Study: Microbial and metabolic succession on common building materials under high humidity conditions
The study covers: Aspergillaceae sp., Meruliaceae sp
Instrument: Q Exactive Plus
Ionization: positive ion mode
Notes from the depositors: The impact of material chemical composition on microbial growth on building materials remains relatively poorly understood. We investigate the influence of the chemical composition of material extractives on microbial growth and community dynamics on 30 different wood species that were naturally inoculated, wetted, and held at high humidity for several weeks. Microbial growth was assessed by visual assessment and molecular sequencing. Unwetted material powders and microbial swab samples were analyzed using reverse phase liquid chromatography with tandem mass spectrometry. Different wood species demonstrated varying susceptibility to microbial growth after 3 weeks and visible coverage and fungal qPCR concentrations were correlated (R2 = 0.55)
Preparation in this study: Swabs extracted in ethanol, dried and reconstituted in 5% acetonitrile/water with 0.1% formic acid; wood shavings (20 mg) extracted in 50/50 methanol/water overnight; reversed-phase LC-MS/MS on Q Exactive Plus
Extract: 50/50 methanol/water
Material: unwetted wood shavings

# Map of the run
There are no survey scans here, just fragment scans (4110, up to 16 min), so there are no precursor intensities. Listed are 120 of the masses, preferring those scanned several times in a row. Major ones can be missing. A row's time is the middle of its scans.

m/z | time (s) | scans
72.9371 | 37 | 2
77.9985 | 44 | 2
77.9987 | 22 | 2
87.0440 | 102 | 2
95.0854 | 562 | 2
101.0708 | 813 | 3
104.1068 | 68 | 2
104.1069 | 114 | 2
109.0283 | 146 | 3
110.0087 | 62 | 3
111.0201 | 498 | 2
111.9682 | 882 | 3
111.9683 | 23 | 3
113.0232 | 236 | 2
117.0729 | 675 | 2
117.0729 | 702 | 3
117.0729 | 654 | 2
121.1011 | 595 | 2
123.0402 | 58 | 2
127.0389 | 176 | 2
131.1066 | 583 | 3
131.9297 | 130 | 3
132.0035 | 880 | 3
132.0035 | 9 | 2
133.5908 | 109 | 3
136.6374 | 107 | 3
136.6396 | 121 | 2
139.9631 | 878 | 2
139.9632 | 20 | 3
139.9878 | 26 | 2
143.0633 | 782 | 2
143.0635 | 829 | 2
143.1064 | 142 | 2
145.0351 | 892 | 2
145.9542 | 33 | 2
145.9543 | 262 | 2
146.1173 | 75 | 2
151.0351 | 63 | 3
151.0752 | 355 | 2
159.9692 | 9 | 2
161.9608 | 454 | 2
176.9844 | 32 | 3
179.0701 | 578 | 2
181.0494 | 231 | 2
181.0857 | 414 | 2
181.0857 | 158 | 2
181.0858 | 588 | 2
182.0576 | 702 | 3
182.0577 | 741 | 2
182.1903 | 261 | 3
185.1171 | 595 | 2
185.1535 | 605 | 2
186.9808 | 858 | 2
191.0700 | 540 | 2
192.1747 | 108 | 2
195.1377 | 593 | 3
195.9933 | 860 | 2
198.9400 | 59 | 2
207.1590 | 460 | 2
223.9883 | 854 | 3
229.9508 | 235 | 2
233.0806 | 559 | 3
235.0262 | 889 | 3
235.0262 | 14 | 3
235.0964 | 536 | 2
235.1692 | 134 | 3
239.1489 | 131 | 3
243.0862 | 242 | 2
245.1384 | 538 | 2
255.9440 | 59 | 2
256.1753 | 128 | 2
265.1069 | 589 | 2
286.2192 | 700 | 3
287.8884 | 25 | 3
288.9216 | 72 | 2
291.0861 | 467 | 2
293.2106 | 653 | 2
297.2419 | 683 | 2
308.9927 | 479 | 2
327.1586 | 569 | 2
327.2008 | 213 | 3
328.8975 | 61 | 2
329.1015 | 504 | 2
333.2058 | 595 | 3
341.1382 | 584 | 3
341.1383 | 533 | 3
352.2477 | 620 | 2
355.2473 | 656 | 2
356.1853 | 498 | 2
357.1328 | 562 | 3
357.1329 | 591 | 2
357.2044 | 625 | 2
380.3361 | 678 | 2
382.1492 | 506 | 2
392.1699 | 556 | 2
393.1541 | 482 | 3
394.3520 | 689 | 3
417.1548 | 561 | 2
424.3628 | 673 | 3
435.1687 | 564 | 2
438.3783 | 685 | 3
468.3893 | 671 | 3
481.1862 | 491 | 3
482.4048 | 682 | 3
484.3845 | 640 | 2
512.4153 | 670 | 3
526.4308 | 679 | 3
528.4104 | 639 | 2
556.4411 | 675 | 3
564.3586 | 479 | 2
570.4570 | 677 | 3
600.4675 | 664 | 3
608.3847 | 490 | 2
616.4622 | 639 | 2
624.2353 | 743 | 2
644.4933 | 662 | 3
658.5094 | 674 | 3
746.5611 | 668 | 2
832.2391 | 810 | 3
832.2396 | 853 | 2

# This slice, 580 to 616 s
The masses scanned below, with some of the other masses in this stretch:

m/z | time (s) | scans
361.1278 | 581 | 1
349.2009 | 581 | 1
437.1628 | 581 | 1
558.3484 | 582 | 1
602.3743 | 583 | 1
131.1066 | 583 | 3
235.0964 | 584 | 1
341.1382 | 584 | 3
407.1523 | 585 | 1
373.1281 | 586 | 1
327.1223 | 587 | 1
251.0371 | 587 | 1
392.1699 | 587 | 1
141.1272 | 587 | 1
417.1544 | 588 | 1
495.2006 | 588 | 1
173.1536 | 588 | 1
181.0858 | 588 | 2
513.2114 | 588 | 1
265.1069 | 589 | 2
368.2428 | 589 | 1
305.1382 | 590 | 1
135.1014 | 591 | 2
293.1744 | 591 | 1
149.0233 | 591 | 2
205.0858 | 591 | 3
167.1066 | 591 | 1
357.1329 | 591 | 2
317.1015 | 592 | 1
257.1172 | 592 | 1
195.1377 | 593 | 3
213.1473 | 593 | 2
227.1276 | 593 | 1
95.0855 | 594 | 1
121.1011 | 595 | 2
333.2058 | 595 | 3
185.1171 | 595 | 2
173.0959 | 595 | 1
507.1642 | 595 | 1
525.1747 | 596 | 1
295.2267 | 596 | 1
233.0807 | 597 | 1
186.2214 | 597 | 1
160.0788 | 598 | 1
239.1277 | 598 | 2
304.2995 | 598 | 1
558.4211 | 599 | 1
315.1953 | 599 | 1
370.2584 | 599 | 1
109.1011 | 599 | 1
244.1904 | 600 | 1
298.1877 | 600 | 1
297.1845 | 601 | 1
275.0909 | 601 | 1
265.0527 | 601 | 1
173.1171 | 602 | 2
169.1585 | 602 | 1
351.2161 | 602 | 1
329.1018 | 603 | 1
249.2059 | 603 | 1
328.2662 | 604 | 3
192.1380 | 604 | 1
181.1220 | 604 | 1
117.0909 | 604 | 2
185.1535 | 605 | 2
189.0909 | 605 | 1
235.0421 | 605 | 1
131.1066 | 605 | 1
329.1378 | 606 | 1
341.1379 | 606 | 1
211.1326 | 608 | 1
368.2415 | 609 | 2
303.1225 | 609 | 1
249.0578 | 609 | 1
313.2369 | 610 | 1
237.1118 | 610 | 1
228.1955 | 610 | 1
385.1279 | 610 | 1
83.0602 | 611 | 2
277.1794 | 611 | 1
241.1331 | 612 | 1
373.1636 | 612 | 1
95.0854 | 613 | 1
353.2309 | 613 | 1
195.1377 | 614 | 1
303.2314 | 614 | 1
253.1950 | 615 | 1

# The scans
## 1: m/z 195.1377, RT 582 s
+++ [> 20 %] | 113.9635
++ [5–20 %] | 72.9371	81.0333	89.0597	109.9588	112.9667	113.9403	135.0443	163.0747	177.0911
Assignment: C12H19O2+; most likely C12H18O2 as [M+H]+. No structure assigned. Some main peaks are unassigned, so the spectrum may be mixed.

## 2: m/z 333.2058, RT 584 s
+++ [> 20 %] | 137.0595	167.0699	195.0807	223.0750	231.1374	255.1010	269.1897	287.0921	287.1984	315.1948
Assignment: C20H29O4+; most likely C20H28O4 as [M+H]+. No structure assigned.

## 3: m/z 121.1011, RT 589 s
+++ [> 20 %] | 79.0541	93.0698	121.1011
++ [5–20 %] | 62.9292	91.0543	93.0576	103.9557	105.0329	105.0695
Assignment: The ion is C9H13+. Estimated probability 1.00.
Fragment ions:
  79.0541 C6H7+ loss of C3H6
  91.0543 C7H7+ loss of C2H6
  93.0698 C7H9+ loss of C2H4
  105.0695 C8H9+ loss of CH4
  121.1011 C9H13+ precursor

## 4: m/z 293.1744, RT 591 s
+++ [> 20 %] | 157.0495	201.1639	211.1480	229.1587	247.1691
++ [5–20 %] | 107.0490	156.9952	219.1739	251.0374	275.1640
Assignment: The ion is C17H25O4+. Estimated probability 1.00.
Fragment ions:
  107.0490 C7H7O+ loss of C10H18O3
  157.0495 C7H9O4+ loss of C10H16
  201.1639 C15H21+ loss of C2H4O4
  211.1480 C16H19+
  219.1739 C15H23O+ loss of C2H2O3
  229.1587 C16H21O+ loss of CH2O2 + H2O
  247.1691 C16H23O2+ loss of CH2O2
  275.1640 C17H23O3+ loss of H2O

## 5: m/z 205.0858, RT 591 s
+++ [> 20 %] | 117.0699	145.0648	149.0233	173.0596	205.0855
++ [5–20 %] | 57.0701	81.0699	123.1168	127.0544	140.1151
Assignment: The ion is C12H13O3+. Estimated probability 1.00.
Fragment ions:
  57.0701 C4H9+ loss of C8H4O3
  81.0699 C6H9+ loss of C6H4O3
  117.0699 C9H9+ loss of C3H4O3
  127.0544 C10H7+ loss of C2H6O3
  145.0648 C10H9O+ loss of C2H4O2
  149.0233 C8H5O3+ loss of C4H8
  173.0596 C11H9O2+ loss of CH4O
  205.0855 C12H13O3+ precursor

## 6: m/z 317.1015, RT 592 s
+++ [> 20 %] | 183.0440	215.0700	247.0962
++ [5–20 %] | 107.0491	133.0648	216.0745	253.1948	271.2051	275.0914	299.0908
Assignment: C17H17O6+; most likely C17H16O6 as [M+H]+. No structure assigned. Estimated probability 0.92.
Fragment ions:
  107.0491 C7H7O+
  133.0648 C9H9O+ loss of C8H8O5
  183.0440 C12H7O2+ loss of C5H10O4
  215.0700 C13H11O3+ loss of C4H6O3
  247.0962 C14H15O4+ loss of C3H2O2
  275.0914 C15H15O5+ loss of C2H2O
  299.0908 C17H15O5+ loss of H2O

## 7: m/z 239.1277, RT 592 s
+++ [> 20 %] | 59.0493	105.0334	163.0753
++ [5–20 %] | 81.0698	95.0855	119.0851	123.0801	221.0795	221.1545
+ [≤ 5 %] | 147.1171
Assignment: C13H19O4+; most likely C13H18O4 as [M+H]+. No structure assigned. Estimated probability 0.96. Class: Benzene and substituted derivatives.
Candidates for C13H18O4 [M+H]+, with the chance of each:
  1-(2-hydroxypropoxy)propan-2-yl benzoate, CC(O)COCC(C)OC(=O)c1ccccc1 0.10
  other 0.90
Fragment ions:
  59.0493 C3H7O+ loss of C10H12O3
  81.0698 C6H9+ loss of C7H10O4
  95.0855 C7H11+ loss of C6H8O4
  105.0334 C7H5O+ loss of C6H14O3
  119.0851 C9H11+ loss of C4H8O4
  123.0801 C8H11O+ loss of C5H8O3
  147.1171 C11H15+ loss of C2H4O4
  163.0753 C10H11O2+ loss of C3H8O2

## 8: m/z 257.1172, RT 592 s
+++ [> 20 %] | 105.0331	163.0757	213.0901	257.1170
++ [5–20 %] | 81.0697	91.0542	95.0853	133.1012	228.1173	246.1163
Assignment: The ion is C16H17O3+. Estimated probability 0.99.
Fragment ions:
  81.0697 C6H9+ loss of C10H8O3
  91.0542 C7H7+ loss of C9H10O3
  95.0853 C7H11+ loss of C9H6O3
  105.0331 C7H5O+ loss of C9H12O2
  133.1012 C10H13+ loss of C6H4O3
  163.0757 C10H11O2+ loss of C6H6O
  213.0901 C14H13O2+ loss of C2H4O
  257.1170 C16H17O3+ precursor

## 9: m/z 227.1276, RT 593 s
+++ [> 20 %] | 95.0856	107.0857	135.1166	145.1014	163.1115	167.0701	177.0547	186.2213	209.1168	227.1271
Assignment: C12H19O4+; most likely C12H18O4 as [M+H]+. No structure assigned. Estimated probability 0.82.
Fragment ions:
  95.0856 C7H11+ loss of C5H8O4
  107.0857 C8H11+ loss of C4H8O4
  135.1166 C10H15+ loss of C2H4O4
  145.1014 C11H13+
  163.1115 C11H15O+ loss of CH2O2 + H2O
  167.0701 C9H11O3+ loss of C3H8O
  209.1168 C12H17O3+ loss of H2O
  227.1271 C12H19O4+ precursor

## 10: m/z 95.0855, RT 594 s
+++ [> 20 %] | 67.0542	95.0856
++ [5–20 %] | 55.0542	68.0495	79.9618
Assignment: The ion is C7H11+. Estimated probability 0.99.
Fragment ions:
  55.0542 C4H7+ loss of C3H4
  67.0542 C5H7+ loss of C2H4
  95.0856 C7H11+ precursor

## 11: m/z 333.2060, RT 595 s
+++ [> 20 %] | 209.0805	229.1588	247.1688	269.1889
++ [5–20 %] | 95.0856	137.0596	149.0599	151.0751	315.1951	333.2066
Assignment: The ion is C20H29O4+. Estimated probability 1.00.
Fragment ions:
  95.0856 C7H11+
  137.0596 C8H9O2+ loss of C12H20O2
  149.0599 C9H9O2+ loss of C11H20O2
  151.0751 C9H11O2+ loss of C11H18O2
  209.0805 C11H13O4+ loss of C9H16
  229.1588 C16H21O+ loss of C4H8O3
  247.1688 C16H23O2+ loss of C4H6O2
  269.1889 C19H25O+ loss of CH2O2 + H2O
  315.1951 C20H27O3+ loss of H2O
  333.2066 C20H29O4+ precursor

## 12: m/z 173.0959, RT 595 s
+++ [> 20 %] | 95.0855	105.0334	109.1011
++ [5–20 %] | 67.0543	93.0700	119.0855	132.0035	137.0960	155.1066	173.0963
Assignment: Best ion formula, uncertain: C12H13O+. Estimated probability 0.81.
Fragment ions:
  67.0543 C5H7+ loss of C7H6O
  93.0700 C7H9+ loss of C5H4O
  105.0334 C7H5O+ loss of C5H8
  119.0855 C9H11+ loss of C3H2O
  173.0963 C12H13O+ precursor

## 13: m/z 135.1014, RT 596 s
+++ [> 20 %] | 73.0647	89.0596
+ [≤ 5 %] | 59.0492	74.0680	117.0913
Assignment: The ion is C6H15O3+. Estimated probability 1.00.
Fragment ions:
  73.0647 C4H9O+ loss of C2H6O2
  89.0596 C4H9O2+ loss of C2H6O

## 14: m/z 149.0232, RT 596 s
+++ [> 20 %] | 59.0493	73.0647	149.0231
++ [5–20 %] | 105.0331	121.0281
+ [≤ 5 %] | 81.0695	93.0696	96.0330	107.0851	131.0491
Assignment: Best ion formula, uncertain: C8H5O3+. This spectrum alone may not be enough to confirm it.

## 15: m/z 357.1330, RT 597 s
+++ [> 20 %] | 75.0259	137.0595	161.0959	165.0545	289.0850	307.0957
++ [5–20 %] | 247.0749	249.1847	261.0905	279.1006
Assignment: C20H21O6+; most likely C20H20O6 as [M+H]+. No structure assigned. Estimated probability 0.76.
Candidates for C20H20O6 [M+H]+, with the chance of each:
  Balanophonin, COc1cc(C2Oc3c(OC)cc(C=CC=O)cc3C2CO)ccc1O 0.35
  Melianoninol, COc1ccc2c(c1)C(CO)C(c1cc(O)c(C=CC=O)cc1OC)O2 0.06
  other 0.59
Fragment ions:
  137.0595 C8H9O2+
  161.0959 C11H13O+ loss of C9H8O5
  165.0545 C9H9O3+ loss of C11H12O3
  247.0749 C17H11O2+
  261.0905 C18H13O2+
  279.1006 C18H15O3+ loss of C2H6O3
  289.0850 C19H13O3+
  307.0957 C19H15O4+

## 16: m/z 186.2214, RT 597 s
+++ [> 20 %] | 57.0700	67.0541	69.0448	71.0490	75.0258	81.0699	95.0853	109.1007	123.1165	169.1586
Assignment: Best ion formula, uncertain: C12H28N+. Some main peaks are unassigned, so the spectrum may be mixed.

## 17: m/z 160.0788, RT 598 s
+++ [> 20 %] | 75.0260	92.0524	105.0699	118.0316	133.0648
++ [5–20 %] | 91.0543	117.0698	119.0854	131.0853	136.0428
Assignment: Best ion formula, uncertain: C7H14NOS+. Estimated probability 0.57.
Fragment ions:
  75.0260 C3H7S+ loss of C4H7NO
  91.0543 C7H7+
  92.0524 C3H10NS+ loss of C4H4O
  118.0316 C4H8NOS+ loss of C3H6

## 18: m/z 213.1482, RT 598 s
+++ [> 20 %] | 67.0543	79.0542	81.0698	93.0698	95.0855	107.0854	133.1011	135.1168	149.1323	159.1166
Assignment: The ion is C12H21O3+. Estimated probability 1.00.
Fragment ions:
  67.0543 C5H7+ loss of C7H14O3
  79.0542 C6H7+ loss of C6H14O3
  81.0698 C6H9+ loss of C6H12O3
  93.0698 C7H9+ loss of C5H12O3
  95.0855 C7H11+ loss of C5H10O3
  107.0854 C8H11+ loss of C4H10O3
  133.1011 C10H13+
  135.1168 C10H15+ loss of C2H6O3
  149.1323 C11H17+ loss of CH2O2 + H2O
  159.1166 C12H15+ loss of 3 H2O

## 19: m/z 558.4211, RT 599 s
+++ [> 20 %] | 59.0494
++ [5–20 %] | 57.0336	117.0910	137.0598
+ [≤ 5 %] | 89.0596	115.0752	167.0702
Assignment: PPG (9), CC(O)COC(C)COC(C)COC(C)COC(C)COC(C)COC(C)COC(C)COC(C)CO; C27H56O10, [M+NH4]+. No standard was run. Estimated probability 0.94.
Candidates for C27H56O10 [M+NH4]+, with the chance of each:
  PPG (9), CC(O)COC(C)COC(C)COC(C)COC(C)COC(C)COC(C)COC(C)COC(C)CO 0.94
  other 0.06
Fragment ions:
  57.0336 C3H5O+
  59.0494 C3H7O+
  115.0752 C6H11O2+
  117.0910 C6H13O2+
  137.0598 C8H9O2+
  167.0702 C9H11O3+

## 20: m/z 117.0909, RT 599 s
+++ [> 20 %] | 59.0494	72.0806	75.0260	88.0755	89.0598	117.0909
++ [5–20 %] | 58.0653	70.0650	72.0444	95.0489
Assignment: Possibly a dimer of the ion at 59.0494. Losses from the precursor: C2H4 to 89.0598. Small ions: 89.0598 C4H9O2+, 88.0755 C4H10NO+, 72.0806 C4H10N+, 72.0444 C3H6NO+, 70.0650 C4H8N+, 59.0494 C3H7O+, 58.0653 C3H8N+. Possible markers: 89.0598 (polyethylene glycol unit).

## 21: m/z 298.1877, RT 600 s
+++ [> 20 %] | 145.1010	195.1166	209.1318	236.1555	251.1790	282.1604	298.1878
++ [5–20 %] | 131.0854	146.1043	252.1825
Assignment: The ion is C20H25O2+. What was isolated is the M+1 isotope of that ion. Estimated probability 0.92.

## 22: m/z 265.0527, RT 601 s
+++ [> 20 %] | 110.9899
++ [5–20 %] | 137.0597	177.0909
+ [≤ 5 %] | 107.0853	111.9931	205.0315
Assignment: Candidate ion formulas, none certain: C13H13O4S+, score 0.87. If C13H13O4S+: fragments: 177.0909 C11H13O2+, 137.0597 C8H9O2+, 110.9899 C5H3OS+.

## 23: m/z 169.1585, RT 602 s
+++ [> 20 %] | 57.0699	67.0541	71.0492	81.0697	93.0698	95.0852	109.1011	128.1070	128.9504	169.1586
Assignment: C11H21O+; most likely C11H20O as [M+H]+. No structure assigned. Estimated probability 0.80.
Candidates for C11H20O [M+H]+, with the chance of each:
  4,8-Dimethylnona-3,7-dien-2-ol, CC(C)=CCCC(C)=CC(C)O 0.06
  2-Methylisoborneol, CC1(O)CC2CCC1(C)C2(C)C 0.04
  other 0.90
Fragment ions:
  57.0699 C4H9+ loss of C7H12O
  67.0541 C5H7+ loss of C6H14O
  71.0492 C4H7O+ loss of C7H14
  81.0697 C6H9+ loss of C5H12O
  95.0852 C7H11+ loss of C4H10O
  109.1011 C8H13+ loss of C3H8O
  169.1586 C11H21O+ precursor

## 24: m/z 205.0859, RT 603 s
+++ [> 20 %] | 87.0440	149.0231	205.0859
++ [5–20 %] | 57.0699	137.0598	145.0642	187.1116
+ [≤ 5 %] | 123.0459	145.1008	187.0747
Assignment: The ion is C12H13O3+. Estimated probability 0.99.
Fragment ions:
  57.0699 C4H9+ loss of C8H4O3
  87.0440 C4H7O2+ loss of C8H6O
  137.0598 C8H9O2+ loss of C4H4O
  145.0642 C10H9O+ loss of C2H4O2
  149.0231 C8H5O3+ loss of C4H8
  187.0747 C12H11O2+ loss of H2O
  205.0859 C12H13O3+ precursor

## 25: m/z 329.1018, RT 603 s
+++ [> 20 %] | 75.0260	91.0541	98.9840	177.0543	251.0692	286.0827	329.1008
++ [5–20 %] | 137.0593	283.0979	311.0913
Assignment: The ion is C18H17O6+. Estimated probability 0.96.
Fragment ions:
  91.0541 C7H7+
  137.0593 C8H9O2+ loss of C10H8O4
  177.0543 C10H9O3+ loss of C8H8O3
  251.0692 C16H11O3+ loss of C2H6O3
  283.0979 C17H15O4+ loss of CH2O2
  286.0827 C16H14O5+•
  311.0913 C18H15O5+ loss of H2O
  329.1008 C18H17O6+ precursor

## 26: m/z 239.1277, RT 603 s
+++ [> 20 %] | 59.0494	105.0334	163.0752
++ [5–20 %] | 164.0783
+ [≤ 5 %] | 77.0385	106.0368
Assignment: C13H19O4+; most likely C13H18O4 as [M+H]+. No structure assigned. Estimated probability 0.99.
Candidates for C13H18O4 [M+H]+, with the chance of each:
  2-[2-(2-methoxyethoxy)ethoxy]-1-phenylethanone, COCCOCCOCC(=O)c1ccccc1 0.14
  1-(2-hydroxypropoxy)propan-2-yl benzoate, CC(O)COCC(C)OC(=O)c1ccccc1 0.09
  other 0.77
Fragment ions:
  59.0494 C3H7O+ loss of C10H12O3
  105.0334 C7H5O+ loss of C6H14O3
  163.0752 C10H11O2+ loss of C3H8O2

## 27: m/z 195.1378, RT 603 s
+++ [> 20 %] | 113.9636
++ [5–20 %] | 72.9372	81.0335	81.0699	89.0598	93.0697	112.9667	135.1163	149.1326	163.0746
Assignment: C12H19O2+; most likely C12H18O2 as [M+H]+. No structure assigned. Some main peaks are unassigned, so the spectrum may be mixed.

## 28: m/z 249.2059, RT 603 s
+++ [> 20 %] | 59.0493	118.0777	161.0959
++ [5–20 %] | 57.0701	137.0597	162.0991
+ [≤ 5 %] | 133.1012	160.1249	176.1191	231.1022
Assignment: Small ions: 59.0493 C3H7O+, 57.0701 C4H9+.

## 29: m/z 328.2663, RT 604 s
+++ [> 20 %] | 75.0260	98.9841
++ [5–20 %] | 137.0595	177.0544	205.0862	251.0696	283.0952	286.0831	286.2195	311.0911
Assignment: Best ion formula, uncertain: C19H38NOS+. A better scan would help confirm this. Some main peaks are unassigned, so the spectrum may be mixed.

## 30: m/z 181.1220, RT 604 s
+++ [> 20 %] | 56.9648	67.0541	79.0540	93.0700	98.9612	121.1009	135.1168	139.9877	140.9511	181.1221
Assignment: C11H17O2+; most likely C11H16O2 as [M+H]+. No structure assigned. Estimated probability 0.93.
Candidates for C11H16O2 [M+H]+, with the chance of each:
  Dihydroactinidiolide, CC1(C)CCCC2(C)OC(=O)C=C12 0.14
  other 0.86
Fragment ions:
  67.0541 C5H7+ loss of C6H10O2
  79.0540 C6H7+ loss of C5H10O2
  93.0700 C7H9+ loss of C4H8O2
  121.1009 C9H13+ loss of C2H4O2
  135.1168 C10H15+ loss of CH2O2
  181.1221 C11H17O2+ precursor

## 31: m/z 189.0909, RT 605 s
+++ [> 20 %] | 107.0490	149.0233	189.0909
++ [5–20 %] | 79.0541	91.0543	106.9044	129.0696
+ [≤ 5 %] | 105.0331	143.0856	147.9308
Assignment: C12H13O2+; most likely C12H12O2 as [M+H]+. No structure assigned.

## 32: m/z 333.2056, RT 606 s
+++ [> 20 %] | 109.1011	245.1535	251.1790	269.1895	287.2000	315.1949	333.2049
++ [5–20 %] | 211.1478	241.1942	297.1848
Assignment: The ion is C20H29O4+. Estimated probability 1.00.
Fragment ions:
  109.1011 C8H13+
  211.1478 C16H19+ loss of C4H10O4
  241.1942 C18H25+ loss of C2H4O4
  245.1535 C16H21O2+ loss of C4H8O2
  251.1790 C19H23+
  269.1895 C19H25O+ loss of CH2O2 + H2O
  287.2000 C19H27O2+ loss of CH2O2
  297.1848 C20H25O2+ loss of 2 H2O
  315.1949 C20H27O3+ loss of H2O
  333.2049 C20H29O4+ precursor

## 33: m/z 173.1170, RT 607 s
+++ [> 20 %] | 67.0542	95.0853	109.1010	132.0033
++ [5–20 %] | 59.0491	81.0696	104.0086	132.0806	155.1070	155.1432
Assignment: C9H17O3+; most likely C9H16O3 as [M+H]+. No structure assigned. Estimated probability 0.97.
Fragment ions:
  59.0491 C3H7O+ loss of C6H10O2
  67.0542 C5H7+ loss of C4H10O3
  81.0696 C6H9+ loss of C3H8O3
  95.0853 C7H11+ loss of C2H6O3
  109.1010 C8H13+ loss of CH2O2 + H2O
  155.1070 C9H15O2+ loss of H2O

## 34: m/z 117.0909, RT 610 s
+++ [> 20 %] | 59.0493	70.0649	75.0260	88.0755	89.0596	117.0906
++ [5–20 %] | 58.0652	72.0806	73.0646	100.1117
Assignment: Possibly a dimer of the ion at 59.0493. Losses from the precursor: C2H4 to 89.0596. Small ions: 89.0596 C4H9O2+, 88.0755 C4H10NO+, 72.0806 C4H10N+, 70.0649 C4H8N+, 59.0493 C3H7O+, 58.0652 C3H8N+. Possible markers: 89.0596 (polyethylene glycol unit), 70.0649 (proline immonium).

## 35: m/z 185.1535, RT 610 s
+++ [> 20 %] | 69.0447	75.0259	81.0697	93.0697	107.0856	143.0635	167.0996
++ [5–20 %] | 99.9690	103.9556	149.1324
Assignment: C11H21O2+; most likely C11H20O2 as [M+H]+. No structure assigned. Some main peaks are unassigned, so the spectrum may be mixed.

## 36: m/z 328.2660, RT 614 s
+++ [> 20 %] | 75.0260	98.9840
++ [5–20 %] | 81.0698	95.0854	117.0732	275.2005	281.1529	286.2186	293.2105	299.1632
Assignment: Best ion formula, uncertain: C19H38NOS+. A better scan would help confirm this. Estimated probability 0.80.
Fragment ions:
  75.0260 C3H7S+
  81.0698 C6H9+
  95.0854 C7H11+
  117.0732 C6H13S+
  286.2186 C16H32NOS+ loss of C3H6

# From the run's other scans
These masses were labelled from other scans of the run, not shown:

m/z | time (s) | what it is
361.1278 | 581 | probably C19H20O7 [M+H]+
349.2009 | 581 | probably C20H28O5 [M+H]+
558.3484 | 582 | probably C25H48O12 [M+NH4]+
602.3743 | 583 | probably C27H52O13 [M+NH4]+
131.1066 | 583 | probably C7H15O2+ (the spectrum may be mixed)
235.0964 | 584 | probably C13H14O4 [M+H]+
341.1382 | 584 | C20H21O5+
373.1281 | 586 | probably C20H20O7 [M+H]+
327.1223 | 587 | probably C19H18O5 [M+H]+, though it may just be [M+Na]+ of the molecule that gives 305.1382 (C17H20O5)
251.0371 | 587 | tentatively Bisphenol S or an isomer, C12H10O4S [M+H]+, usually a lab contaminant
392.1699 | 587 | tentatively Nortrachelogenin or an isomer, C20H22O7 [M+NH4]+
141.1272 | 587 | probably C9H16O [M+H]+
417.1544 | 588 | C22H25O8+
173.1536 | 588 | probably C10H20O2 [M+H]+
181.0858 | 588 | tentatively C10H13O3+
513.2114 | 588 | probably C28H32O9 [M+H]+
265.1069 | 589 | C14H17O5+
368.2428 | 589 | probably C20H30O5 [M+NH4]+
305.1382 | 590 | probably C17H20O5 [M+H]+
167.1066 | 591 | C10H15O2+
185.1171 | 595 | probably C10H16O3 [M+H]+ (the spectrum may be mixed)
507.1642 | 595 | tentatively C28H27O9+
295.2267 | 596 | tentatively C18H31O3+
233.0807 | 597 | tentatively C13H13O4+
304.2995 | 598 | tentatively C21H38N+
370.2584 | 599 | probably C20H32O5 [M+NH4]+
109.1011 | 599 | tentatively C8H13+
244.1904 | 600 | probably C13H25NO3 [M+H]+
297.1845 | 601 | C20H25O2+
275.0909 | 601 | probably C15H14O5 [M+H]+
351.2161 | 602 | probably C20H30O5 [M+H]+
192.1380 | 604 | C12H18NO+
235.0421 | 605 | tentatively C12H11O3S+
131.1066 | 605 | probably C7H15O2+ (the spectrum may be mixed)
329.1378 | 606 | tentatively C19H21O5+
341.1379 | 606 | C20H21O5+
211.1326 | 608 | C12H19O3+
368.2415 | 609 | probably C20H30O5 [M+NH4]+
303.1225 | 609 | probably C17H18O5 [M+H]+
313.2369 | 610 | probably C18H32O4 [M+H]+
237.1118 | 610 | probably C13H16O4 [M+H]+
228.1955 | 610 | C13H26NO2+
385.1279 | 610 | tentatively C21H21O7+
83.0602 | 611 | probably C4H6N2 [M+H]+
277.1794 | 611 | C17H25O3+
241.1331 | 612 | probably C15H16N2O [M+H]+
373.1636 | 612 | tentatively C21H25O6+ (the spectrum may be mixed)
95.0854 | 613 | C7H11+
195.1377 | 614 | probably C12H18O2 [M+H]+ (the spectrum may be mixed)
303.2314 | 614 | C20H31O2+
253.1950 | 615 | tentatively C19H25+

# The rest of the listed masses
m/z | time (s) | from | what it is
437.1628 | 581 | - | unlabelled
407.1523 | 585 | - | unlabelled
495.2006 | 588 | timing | probably [M+H-H2O]+ of the molecule that gives 513.2114 (C28H32O9)
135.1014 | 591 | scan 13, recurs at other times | C6H15O3+ (perhaps background, or a peak's tail)
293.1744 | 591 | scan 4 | C17H25O4+
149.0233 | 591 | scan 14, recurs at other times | tentatively C8H5O3+ (perhaps background, or a peak's tail)
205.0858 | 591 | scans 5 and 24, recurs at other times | C12H13O3+ (perhaps background, or a peak's tail)
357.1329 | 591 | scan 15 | probably C20H20O6 [M+H]+
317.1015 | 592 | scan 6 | probably C17H16O6 [M+H]+
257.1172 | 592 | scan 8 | C16H17O3+
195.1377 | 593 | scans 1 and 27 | probably C12H18O2 [M+H]+ (the spectrum may be mixed)
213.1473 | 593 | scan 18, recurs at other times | C12H21O3+ (perhaps background, or a peak's tail)
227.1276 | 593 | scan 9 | probably C12H18O4 [M+H]+
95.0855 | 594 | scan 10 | C7H11+
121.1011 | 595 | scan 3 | C9H13+
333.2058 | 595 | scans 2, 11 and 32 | probably C20H28O4 [M+H]+
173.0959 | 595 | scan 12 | tentatively C12H13O+
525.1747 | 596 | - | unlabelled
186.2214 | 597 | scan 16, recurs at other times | tentatively C12H28N+ (the spectrum may be mixed) (perhaps background, or a peak's tail)
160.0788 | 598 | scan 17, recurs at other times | tentatively C7H14NOS+ (perhaps background, or a peak's tail)
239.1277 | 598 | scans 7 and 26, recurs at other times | probably C13H18O4 [M+H]+ (perhaps background, or a peak's tail)
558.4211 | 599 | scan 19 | PPG (9), C27H56O10 [M+NH4]+, usually a lab contaminant
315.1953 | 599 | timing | probably [M+H-H2O]+ of the molecule that gives 333.2058 (C20H28O4)
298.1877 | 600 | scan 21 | perhaps an isotope peak of C20H25O2+
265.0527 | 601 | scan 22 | unlabelled
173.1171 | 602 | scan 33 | probably C9H16O3 [M+H]+
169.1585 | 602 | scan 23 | probably C11H20O [M+H]+
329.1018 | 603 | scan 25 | C18H17O6+
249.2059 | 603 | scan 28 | unlabelled
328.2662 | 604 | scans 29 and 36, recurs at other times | tentatively C19H38NOS+ (the spectrum may be mixed) (perhaps background, or a peak's tail)
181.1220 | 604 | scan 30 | probably C11H16O2 [M+H]+
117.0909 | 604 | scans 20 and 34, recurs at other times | unlabelled (perhaps background, or a peak's tail)
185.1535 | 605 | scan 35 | probably C11H20O2 [M+H]+ (the spectrum may be mixed)
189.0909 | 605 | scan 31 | probably C12H12O2 [M+H]+
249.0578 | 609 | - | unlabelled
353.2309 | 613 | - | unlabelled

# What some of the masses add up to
- At 588 s, 2 masses probably come from one molecule, C28H32O9: 513.2114 [M+H]+ and 495.2006 [M+H-H2O]+.
- At 595 s, 2 masses probably come from one molecule, C20H28O4: 333.2058 [M+H]+ and 315.1953 [M+H-H2O]+.